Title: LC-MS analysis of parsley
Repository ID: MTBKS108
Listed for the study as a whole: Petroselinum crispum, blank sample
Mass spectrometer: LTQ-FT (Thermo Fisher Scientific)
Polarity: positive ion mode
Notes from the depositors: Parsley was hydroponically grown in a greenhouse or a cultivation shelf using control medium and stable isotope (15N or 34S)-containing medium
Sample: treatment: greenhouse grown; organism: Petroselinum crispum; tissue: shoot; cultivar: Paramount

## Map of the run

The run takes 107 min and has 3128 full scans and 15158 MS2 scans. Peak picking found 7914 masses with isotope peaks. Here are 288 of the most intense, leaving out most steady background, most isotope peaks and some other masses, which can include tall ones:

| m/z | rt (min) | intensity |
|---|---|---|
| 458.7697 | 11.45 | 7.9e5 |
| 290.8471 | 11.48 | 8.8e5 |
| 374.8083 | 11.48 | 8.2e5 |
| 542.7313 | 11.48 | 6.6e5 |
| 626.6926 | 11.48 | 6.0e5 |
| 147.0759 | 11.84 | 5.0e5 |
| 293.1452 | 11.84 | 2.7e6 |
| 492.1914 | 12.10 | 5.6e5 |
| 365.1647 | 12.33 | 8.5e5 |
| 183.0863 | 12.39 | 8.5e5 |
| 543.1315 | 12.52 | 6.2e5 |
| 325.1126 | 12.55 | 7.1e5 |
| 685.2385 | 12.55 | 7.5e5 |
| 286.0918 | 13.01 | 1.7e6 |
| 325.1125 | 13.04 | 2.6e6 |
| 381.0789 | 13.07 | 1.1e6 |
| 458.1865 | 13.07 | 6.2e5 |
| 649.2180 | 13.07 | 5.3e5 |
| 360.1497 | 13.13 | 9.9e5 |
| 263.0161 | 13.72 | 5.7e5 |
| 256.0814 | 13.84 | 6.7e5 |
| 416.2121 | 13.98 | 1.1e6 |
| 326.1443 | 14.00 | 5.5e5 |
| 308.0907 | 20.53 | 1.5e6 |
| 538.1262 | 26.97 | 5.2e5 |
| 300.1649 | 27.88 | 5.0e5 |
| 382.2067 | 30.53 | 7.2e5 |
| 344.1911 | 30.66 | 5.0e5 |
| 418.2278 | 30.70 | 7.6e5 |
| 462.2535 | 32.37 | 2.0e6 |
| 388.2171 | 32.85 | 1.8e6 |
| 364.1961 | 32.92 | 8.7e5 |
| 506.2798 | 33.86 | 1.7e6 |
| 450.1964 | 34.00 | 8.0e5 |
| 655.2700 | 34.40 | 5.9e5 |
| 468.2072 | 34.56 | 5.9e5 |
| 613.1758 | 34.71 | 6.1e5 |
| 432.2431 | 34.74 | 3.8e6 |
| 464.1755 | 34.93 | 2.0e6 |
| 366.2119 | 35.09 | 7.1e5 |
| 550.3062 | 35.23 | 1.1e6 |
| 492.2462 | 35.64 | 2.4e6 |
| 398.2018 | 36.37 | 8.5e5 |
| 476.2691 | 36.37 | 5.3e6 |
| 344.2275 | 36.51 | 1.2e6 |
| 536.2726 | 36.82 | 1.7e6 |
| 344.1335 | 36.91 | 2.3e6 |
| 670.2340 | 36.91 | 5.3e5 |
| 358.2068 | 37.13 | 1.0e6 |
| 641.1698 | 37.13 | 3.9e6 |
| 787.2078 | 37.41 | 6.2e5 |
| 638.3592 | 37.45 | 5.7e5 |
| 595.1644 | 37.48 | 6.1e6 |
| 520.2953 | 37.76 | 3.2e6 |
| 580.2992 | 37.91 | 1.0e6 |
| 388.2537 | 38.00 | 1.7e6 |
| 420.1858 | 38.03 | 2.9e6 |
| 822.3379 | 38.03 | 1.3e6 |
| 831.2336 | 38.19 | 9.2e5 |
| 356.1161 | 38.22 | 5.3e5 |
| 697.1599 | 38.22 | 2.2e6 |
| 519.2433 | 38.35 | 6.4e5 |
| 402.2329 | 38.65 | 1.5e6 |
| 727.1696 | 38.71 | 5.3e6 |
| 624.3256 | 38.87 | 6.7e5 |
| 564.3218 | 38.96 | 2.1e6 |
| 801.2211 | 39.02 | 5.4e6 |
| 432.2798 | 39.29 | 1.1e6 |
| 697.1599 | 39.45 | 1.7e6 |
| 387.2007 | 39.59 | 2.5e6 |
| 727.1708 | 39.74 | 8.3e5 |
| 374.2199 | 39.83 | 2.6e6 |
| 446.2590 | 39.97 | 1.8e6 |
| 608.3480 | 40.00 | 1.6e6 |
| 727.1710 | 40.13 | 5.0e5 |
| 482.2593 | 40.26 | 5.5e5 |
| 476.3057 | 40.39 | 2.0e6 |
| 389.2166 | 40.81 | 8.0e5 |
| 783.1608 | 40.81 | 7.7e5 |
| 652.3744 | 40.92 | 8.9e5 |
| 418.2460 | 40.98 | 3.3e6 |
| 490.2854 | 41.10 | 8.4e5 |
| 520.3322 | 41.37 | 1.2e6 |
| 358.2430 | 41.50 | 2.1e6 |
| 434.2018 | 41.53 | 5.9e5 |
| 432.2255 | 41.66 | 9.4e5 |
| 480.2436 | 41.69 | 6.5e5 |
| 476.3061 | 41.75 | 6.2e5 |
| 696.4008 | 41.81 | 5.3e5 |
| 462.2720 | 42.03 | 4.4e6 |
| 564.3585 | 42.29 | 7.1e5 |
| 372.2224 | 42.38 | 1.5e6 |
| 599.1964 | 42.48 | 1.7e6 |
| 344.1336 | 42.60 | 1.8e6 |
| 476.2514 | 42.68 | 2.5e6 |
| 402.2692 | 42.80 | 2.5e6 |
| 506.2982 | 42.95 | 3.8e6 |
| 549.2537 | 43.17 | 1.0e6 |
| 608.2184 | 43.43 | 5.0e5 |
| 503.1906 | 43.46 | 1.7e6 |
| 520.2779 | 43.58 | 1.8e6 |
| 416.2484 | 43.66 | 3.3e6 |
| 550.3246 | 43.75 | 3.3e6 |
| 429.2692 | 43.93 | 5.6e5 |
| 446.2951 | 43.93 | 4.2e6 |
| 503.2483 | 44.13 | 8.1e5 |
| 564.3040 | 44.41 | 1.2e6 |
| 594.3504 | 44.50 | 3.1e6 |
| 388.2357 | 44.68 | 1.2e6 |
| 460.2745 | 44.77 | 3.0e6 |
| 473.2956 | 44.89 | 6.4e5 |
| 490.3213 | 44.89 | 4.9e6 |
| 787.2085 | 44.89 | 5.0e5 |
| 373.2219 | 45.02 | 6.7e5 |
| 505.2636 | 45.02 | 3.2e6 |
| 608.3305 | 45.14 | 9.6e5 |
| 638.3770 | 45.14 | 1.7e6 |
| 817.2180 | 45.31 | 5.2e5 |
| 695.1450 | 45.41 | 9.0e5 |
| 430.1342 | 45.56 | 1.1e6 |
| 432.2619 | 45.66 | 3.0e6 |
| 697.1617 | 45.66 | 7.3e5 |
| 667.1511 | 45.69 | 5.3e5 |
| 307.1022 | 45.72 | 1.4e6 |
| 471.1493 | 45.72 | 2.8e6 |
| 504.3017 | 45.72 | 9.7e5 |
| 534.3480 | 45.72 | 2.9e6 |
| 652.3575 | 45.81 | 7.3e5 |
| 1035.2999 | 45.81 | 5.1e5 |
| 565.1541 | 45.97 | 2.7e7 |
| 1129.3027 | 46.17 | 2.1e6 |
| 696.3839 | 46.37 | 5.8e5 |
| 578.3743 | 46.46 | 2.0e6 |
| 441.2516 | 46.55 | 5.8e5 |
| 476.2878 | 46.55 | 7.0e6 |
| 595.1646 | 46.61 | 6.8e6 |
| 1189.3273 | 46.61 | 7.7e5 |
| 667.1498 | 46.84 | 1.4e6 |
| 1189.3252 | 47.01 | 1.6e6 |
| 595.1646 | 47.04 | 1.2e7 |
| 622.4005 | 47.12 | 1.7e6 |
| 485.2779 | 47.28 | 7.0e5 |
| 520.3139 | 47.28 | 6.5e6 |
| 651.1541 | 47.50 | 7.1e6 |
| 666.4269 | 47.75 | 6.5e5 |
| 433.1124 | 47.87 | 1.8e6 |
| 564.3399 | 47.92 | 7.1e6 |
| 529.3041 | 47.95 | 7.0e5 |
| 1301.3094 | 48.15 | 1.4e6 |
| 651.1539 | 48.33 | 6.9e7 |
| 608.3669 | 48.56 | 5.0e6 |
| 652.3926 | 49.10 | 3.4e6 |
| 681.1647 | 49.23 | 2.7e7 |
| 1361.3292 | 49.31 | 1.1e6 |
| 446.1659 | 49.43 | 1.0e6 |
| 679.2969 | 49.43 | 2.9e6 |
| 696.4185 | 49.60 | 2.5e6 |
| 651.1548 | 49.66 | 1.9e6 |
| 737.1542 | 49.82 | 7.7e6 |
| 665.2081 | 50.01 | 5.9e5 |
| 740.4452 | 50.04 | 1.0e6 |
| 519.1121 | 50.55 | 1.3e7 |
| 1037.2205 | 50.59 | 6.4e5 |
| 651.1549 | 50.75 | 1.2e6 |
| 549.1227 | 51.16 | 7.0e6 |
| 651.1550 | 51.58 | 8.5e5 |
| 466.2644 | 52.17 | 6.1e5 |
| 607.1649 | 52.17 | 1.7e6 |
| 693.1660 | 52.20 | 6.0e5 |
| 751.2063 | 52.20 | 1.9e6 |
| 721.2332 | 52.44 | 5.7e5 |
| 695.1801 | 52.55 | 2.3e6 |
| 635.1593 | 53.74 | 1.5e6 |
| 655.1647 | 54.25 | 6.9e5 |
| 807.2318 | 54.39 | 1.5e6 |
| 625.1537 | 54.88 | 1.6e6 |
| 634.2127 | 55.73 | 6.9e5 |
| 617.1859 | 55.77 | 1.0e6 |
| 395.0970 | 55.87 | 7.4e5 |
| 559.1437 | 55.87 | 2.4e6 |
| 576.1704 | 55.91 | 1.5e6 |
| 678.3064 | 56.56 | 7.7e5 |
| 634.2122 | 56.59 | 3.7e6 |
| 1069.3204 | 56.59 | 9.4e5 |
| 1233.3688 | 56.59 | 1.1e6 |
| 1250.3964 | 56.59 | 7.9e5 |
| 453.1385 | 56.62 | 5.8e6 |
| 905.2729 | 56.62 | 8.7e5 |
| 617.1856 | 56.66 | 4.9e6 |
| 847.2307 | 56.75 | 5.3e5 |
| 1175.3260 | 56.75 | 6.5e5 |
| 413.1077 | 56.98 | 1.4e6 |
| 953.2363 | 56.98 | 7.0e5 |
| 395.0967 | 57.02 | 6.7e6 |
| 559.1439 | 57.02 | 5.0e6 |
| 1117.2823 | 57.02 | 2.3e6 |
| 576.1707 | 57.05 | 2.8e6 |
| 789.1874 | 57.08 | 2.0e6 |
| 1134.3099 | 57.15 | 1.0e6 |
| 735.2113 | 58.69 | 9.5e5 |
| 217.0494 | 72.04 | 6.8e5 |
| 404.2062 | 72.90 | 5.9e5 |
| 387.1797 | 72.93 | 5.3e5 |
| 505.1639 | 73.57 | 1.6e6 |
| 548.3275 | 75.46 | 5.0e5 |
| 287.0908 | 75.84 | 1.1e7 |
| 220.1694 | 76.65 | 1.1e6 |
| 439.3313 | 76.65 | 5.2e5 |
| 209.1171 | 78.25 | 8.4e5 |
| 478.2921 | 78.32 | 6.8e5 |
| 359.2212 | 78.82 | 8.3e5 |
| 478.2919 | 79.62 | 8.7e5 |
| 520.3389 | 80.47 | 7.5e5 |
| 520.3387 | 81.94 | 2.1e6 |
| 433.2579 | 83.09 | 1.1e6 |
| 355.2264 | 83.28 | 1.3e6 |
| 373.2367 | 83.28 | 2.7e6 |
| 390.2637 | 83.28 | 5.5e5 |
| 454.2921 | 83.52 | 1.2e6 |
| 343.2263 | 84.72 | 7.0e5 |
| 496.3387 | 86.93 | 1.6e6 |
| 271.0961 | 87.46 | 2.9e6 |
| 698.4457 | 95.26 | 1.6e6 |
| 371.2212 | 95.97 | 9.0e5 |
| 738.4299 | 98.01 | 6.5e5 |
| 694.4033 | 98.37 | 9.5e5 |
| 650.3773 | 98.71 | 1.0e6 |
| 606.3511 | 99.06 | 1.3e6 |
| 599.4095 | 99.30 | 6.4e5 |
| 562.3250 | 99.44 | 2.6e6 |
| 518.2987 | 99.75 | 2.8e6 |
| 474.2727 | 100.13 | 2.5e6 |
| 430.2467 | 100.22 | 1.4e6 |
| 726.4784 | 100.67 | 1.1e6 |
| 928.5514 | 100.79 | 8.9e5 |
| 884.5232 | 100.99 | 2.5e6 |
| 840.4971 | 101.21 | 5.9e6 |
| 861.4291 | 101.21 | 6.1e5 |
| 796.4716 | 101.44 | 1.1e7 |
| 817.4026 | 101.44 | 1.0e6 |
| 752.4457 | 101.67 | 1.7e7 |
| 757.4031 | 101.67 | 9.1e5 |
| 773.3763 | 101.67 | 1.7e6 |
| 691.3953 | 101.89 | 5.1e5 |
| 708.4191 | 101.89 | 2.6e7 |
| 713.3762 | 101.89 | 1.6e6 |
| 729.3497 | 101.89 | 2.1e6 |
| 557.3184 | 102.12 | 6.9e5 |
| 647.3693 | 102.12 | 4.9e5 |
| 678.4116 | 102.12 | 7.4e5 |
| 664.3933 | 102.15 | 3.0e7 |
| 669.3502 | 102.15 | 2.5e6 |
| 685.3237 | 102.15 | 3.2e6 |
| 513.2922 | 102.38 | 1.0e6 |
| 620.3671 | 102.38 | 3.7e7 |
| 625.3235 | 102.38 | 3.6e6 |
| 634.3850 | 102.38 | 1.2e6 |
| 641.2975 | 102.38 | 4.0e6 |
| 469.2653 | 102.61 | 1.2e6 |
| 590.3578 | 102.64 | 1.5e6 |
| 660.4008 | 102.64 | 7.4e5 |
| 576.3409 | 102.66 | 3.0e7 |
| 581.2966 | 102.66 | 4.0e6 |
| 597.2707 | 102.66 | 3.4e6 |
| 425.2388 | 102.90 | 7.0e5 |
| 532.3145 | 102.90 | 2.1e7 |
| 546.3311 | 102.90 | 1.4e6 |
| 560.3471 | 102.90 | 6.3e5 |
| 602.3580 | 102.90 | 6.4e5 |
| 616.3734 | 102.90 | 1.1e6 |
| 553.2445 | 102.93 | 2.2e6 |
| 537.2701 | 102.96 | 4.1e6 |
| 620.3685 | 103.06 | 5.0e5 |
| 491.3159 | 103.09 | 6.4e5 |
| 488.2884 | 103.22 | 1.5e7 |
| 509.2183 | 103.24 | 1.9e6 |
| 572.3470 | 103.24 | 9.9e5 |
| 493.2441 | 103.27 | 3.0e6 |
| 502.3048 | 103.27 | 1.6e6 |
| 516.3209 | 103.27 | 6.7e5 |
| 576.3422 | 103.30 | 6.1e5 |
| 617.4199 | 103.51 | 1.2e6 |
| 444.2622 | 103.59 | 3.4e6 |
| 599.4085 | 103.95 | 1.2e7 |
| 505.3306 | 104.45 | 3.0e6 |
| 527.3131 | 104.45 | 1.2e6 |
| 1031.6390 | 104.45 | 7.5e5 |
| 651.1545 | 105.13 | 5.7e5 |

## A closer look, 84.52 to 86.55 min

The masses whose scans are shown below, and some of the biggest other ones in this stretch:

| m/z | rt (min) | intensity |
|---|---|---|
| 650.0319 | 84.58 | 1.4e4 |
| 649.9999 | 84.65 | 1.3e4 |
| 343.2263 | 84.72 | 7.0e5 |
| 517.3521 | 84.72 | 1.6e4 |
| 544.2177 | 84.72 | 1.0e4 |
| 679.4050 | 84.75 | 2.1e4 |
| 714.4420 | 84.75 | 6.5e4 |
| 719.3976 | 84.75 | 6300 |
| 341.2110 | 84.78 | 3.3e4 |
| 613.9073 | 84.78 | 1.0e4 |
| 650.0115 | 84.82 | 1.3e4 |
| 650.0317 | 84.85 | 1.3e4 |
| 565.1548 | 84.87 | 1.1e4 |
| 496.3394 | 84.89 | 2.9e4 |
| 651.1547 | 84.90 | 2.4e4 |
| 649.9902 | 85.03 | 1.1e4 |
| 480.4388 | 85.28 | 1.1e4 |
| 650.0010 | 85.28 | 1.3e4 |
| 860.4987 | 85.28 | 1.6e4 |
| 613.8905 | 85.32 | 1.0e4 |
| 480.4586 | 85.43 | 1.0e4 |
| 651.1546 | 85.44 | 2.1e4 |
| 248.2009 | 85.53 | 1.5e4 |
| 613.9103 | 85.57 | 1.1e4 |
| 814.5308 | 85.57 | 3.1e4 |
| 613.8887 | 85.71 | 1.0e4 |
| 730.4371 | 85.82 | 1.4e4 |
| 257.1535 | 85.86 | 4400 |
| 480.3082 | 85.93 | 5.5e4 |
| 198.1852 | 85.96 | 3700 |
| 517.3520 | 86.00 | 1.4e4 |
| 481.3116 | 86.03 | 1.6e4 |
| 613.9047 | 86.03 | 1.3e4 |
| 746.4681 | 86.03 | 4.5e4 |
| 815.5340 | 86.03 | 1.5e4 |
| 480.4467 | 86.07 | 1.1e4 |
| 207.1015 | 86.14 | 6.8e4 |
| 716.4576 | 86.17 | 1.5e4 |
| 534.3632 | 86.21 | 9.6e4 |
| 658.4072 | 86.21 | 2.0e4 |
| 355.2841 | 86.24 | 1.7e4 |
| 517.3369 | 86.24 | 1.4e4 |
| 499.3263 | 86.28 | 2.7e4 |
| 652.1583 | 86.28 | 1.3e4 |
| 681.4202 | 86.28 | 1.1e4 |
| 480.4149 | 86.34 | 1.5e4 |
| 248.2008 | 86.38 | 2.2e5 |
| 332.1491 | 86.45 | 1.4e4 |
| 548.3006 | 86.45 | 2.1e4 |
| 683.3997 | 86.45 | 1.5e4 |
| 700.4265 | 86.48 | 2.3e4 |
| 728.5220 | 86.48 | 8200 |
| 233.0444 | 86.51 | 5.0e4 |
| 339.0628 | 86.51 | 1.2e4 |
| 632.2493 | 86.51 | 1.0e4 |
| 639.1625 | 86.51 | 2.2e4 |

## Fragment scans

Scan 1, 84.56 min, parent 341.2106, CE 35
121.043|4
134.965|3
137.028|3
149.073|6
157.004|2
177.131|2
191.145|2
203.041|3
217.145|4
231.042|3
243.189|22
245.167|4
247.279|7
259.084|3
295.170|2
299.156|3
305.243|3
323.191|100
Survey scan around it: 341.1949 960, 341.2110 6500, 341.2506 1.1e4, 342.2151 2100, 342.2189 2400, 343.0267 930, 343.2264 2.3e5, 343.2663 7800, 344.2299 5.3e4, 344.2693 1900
Tentative composition C22H29O3+. A better scan would help confirm this. Much of the strong signal is not assigned to this ion. The spectrum may be mixed.

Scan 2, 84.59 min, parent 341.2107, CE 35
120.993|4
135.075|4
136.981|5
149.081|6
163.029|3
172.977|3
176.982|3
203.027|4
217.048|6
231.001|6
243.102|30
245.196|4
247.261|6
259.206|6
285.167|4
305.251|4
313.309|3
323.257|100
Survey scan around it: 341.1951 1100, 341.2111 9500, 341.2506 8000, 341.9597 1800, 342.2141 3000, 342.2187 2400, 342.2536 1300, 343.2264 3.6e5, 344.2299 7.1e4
Tentative composition C22H29O3+. A better scan would help confirm this. Much of the strong signal is not assigned to this ion. The spectrum may be mixed.

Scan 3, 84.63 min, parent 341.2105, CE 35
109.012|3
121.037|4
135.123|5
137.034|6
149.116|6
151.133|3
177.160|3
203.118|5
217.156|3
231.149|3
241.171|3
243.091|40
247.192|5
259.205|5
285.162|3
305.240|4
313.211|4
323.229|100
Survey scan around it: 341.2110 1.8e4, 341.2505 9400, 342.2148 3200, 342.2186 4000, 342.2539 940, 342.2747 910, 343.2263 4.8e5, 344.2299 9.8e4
Tentative composition C22H29O3+. A better scan would help confirm this. Much of the strong signal is not assigned to this ion.

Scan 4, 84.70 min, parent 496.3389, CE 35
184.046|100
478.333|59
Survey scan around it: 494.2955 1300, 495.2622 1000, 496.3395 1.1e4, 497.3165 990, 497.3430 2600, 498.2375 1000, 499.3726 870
Tentative composition C24H51NO7P+. A better scan would help confirm this.

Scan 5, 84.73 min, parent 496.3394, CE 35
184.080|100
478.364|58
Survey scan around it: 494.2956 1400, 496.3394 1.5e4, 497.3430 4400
Tentative composition C24H51NO7P+. A better scan would help confirm this.

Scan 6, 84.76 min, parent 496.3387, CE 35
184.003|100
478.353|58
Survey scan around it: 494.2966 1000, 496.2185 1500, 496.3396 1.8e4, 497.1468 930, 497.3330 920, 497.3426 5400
Tentative composition C24H51NO7P+. A better scan would help confirm this.

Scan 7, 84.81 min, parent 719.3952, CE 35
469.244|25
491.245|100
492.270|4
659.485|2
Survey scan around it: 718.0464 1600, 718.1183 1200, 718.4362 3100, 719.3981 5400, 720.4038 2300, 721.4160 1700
Ranked ion formulas (unconfirmed): C37H60NaO12+ 0.14.

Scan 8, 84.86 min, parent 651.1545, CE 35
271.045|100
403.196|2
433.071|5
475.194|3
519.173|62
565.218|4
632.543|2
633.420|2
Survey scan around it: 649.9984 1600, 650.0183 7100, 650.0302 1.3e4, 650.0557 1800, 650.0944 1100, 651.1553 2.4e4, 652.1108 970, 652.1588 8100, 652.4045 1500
Ranked ion formulas (unconfirmed): C23H32N4O16P+ 0.12.

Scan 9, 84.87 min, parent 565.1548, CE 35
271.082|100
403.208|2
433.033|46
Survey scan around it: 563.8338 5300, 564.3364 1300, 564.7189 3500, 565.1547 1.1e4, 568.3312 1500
Tentative composition C26H29O14+.
Structure candidates for C26H28O14 [M+H]+, most likely first: CC(=O)OCC1OC(OC2=CC(=O)c3c(O)c(C)c(C)c(O)c3C2=O)C(OC(C)=O)C(OC(C)=O)C1OC(C)=O (0.18) | CCOC(=O)c1cc2c(OC3OC(COC(C)=O)C(OC(C)=O)C(OC(C)=O)C3OC(C)=O)ccc(C=O)c2o1 (0.04) | COC(=O)c1c(OC2OC(COC(C)=O)C(OC(C)=O)C(OC(C)=O)C2OC(C)=O)ccc2c(C)cc(=O)oc12 (0.04) | none of these (0.74)

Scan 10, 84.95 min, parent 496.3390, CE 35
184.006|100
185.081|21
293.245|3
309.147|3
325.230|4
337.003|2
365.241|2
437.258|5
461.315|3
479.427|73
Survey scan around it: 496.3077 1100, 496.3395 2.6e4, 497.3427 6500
Tentative composition C24H51NO7P+. A better scan would help confirm this.

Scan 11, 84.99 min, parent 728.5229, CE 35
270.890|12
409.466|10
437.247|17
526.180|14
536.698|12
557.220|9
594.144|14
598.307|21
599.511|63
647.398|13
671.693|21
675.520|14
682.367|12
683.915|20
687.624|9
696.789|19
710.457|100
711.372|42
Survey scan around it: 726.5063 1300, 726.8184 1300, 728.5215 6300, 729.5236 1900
Tentative composition C40H75NO8P+. Much of the strong signal is not assigned to this ion.

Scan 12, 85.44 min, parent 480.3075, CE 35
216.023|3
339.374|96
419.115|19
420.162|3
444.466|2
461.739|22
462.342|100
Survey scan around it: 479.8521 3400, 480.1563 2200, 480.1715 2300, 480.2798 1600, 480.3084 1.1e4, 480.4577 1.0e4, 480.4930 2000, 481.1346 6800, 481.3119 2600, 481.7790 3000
Tentative composition C23H47NO7P+. A better scan would help confirm this. Much of the strong signal is not assigned to this ion. The spectrum may be mixed.

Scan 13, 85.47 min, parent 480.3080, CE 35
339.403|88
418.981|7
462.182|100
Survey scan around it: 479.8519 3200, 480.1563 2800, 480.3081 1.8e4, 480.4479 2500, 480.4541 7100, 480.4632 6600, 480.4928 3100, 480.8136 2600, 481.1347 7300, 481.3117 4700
Tentative composition C23H47NO7P+. A better scan would help confirm this. Much of the strong signal is not assigned to this ion. The spectrum may be mixed.

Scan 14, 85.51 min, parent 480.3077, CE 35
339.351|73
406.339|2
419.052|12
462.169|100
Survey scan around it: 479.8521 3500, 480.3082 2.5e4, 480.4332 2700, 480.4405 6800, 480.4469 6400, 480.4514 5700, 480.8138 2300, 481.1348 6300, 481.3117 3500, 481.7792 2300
Tentative composition C23H47NO7P+. A better scan would help confirm this. Much of the strong signal is not assigned to this ion. The spectrum may be mixed.

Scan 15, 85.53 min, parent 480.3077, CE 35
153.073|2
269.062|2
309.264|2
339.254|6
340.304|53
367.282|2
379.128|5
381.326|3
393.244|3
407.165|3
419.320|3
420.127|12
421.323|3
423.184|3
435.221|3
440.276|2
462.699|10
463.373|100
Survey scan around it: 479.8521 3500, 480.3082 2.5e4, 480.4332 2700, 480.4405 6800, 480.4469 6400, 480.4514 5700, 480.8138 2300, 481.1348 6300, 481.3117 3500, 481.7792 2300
Tentative composition C23H47NO7P+. Much of the strong signal is not assigned to this ion. The spectrum may be mixed.

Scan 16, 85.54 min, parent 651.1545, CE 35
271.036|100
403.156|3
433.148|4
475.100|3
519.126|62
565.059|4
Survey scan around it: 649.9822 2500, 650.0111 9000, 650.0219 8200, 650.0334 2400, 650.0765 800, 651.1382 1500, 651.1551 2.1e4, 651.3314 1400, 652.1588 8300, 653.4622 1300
Ranked ion formulas (unconfirmed): C23H32N4O16P+ 0.08.

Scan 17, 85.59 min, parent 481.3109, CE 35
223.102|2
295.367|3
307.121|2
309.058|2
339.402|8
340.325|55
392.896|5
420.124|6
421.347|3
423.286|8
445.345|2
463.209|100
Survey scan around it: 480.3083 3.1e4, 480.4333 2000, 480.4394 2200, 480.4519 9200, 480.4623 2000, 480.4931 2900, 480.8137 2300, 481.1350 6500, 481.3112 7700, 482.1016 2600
Tentative composition C23H47NO7P+. The selected precursor is its M+1 isotope peak. The spectrum may be mixed.

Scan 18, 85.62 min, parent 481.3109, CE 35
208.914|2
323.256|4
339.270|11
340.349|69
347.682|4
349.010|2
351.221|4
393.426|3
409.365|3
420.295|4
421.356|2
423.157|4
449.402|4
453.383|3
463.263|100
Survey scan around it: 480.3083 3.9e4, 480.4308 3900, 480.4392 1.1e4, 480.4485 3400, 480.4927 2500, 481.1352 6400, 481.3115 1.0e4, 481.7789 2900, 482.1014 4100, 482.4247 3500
Tentative composition C23H47NO7P+. The selected precursor is its M+1 isotope peak. The spectrum may be mixed.

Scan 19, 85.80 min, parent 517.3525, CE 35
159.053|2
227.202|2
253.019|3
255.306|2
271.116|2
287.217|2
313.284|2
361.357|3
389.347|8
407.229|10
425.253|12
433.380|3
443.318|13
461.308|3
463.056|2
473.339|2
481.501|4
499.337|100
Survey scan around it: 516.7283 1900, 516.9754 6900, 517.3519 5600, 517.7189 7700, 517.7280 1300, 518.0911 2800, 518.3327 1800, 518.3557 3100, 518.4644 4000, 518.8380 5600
Tentative composition C31H49O6+. The spectrum may be mixed.

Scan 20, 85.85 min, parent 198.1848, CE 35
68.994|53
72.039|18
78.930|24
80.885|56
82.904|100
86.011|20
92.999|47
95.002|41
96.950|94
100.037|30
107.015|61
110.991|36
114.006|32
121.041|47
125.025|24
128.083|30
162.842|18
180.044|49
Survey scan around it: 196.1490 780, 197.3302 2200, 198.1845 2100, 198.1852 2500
Tentative composition C12H24NO+. Much of the strong signal is not assigned to this ion.

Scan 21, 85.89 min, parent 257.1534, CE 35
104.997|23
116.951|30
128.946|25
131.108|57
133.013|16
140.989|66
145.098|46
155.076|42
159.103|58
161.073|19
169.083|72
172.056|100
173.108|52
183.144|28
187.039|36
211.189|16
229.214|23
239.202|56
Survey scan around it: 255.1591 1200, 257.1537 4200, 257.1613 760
Tentative composition C17H21O2+. The call may need more than this one scan. Much of the strong signal is not assigned to this ion.

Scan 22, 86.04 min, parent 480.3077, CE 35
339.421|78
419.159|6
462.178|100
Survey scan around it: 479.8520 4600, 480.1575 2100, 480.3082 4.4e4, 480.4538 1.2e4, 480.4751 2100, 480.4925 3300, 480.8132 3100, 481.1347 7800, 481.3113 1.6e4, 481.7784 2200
Tentative composition C23H47NO7P+. A better scan would help confirm this. Much of the strong signal is not assigned to this ion.

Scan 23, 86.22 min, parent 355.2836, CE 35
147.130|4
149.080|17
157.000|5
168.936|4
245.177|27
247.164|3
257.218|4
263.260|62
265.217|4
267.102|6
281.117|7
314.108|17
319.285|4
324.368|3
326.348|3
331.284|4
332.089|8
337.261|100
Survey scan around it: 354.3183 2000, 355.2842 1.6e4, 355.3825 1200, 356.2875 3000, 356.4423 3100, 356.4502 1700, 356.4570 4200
Tentative composition C21H39O4+. This ion alone may not settle the call. Much of the strong signal is not assigned to this ion.

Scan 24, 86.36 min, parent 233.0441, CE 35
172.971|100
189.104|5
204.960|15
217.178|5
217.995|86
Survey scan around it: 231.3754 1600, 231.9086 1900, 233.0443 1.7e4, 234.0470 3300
Reads as inorganic or metal-containing ion.

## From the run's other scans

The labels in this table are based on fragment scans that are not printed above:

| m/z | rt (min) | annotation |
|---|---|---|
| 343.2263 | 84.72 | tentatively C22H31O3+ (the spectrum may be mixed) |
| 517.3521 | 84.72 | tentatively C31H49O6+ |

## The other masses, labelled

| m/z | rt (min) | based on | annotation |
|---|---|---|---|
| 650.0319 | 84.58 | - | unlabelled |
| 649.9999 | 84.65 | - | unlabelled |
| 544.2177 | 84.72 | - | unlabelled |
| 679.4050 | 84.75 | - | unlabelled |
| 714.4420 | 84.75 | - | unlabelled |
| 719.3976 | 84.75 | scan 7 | unlabelled |
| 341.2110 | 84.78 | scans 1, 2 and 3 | tentatively C22H29O3+ (the spectrum may be mixed) |
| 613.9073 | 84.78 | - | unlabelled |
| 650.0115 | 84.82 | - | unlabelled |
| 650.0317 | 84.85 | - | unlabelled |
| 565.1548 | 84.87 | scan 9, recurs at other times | tentatively C26H29O14+ (perhaps background, or a peak's tail) |
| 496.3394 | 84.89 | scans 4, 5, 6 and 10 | tentatively C24H51NO7P+ |
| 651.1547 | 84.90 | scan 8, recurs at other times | unlabelled (perhaps background, or a peak's tail) |
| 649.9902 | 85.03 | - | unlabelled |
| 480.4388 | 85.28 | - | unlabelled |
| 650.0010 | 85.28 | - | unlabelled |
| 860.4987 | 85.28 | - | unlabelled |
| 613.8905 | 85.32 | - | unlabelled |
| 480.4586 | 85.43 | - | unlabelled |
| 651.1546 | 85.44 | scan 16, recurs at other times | unlabelled (perhaps background, or a peak's tail) |
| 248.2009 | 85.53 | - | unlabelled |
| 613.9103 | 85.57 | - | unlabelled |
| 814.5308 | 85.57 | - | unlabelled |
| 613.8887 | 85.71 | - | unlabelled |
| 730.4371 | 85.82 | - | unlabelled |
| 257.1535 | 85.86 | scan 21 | tentatively C17H21O2+ (the spectrum may be mixed) |
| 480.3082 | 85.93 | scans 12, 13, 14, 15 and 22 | tentatively C23H47NO7P+ (the spectrum may be mixed) |
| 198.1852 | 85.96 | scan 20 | tentatively C12H24NO+ (the spectrum may be mixed) |
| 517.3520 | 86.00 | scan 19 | tentatively C31H49O6+ (the spectrum may be mixed) |
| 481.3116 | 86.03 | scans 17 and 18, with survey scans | probably an isotope peak of 480.3082 |
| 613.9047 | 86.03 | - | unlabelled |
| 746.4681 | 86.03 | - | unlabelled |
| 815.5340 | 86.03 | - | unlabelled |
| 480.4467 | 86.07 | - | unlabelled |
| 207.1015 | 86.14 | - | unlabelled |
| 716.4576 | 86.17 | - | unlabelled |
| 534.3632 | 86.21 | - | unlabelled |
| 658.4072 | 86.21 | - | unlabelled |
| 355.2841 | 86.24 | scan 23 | tentatively C21H39O4+ (the spectrum may be mixed) |
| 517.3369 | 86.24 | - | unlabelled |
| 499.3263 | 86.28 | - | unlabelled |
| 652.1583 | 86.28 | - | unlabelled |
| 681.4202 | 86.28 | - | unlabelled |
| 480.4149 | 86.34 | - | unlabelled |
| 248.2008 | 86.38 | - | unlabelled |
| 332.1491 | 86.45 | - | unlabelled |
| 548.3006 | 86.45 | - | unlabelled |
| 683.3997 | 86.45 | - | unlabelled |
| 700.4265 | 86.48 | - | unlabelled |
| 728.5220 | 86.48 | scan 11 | tentatively C40H75NO8P+ (the spectrum may be mixed) |
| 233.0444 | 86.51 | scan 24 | probably an inorganic or metal-containing ion |
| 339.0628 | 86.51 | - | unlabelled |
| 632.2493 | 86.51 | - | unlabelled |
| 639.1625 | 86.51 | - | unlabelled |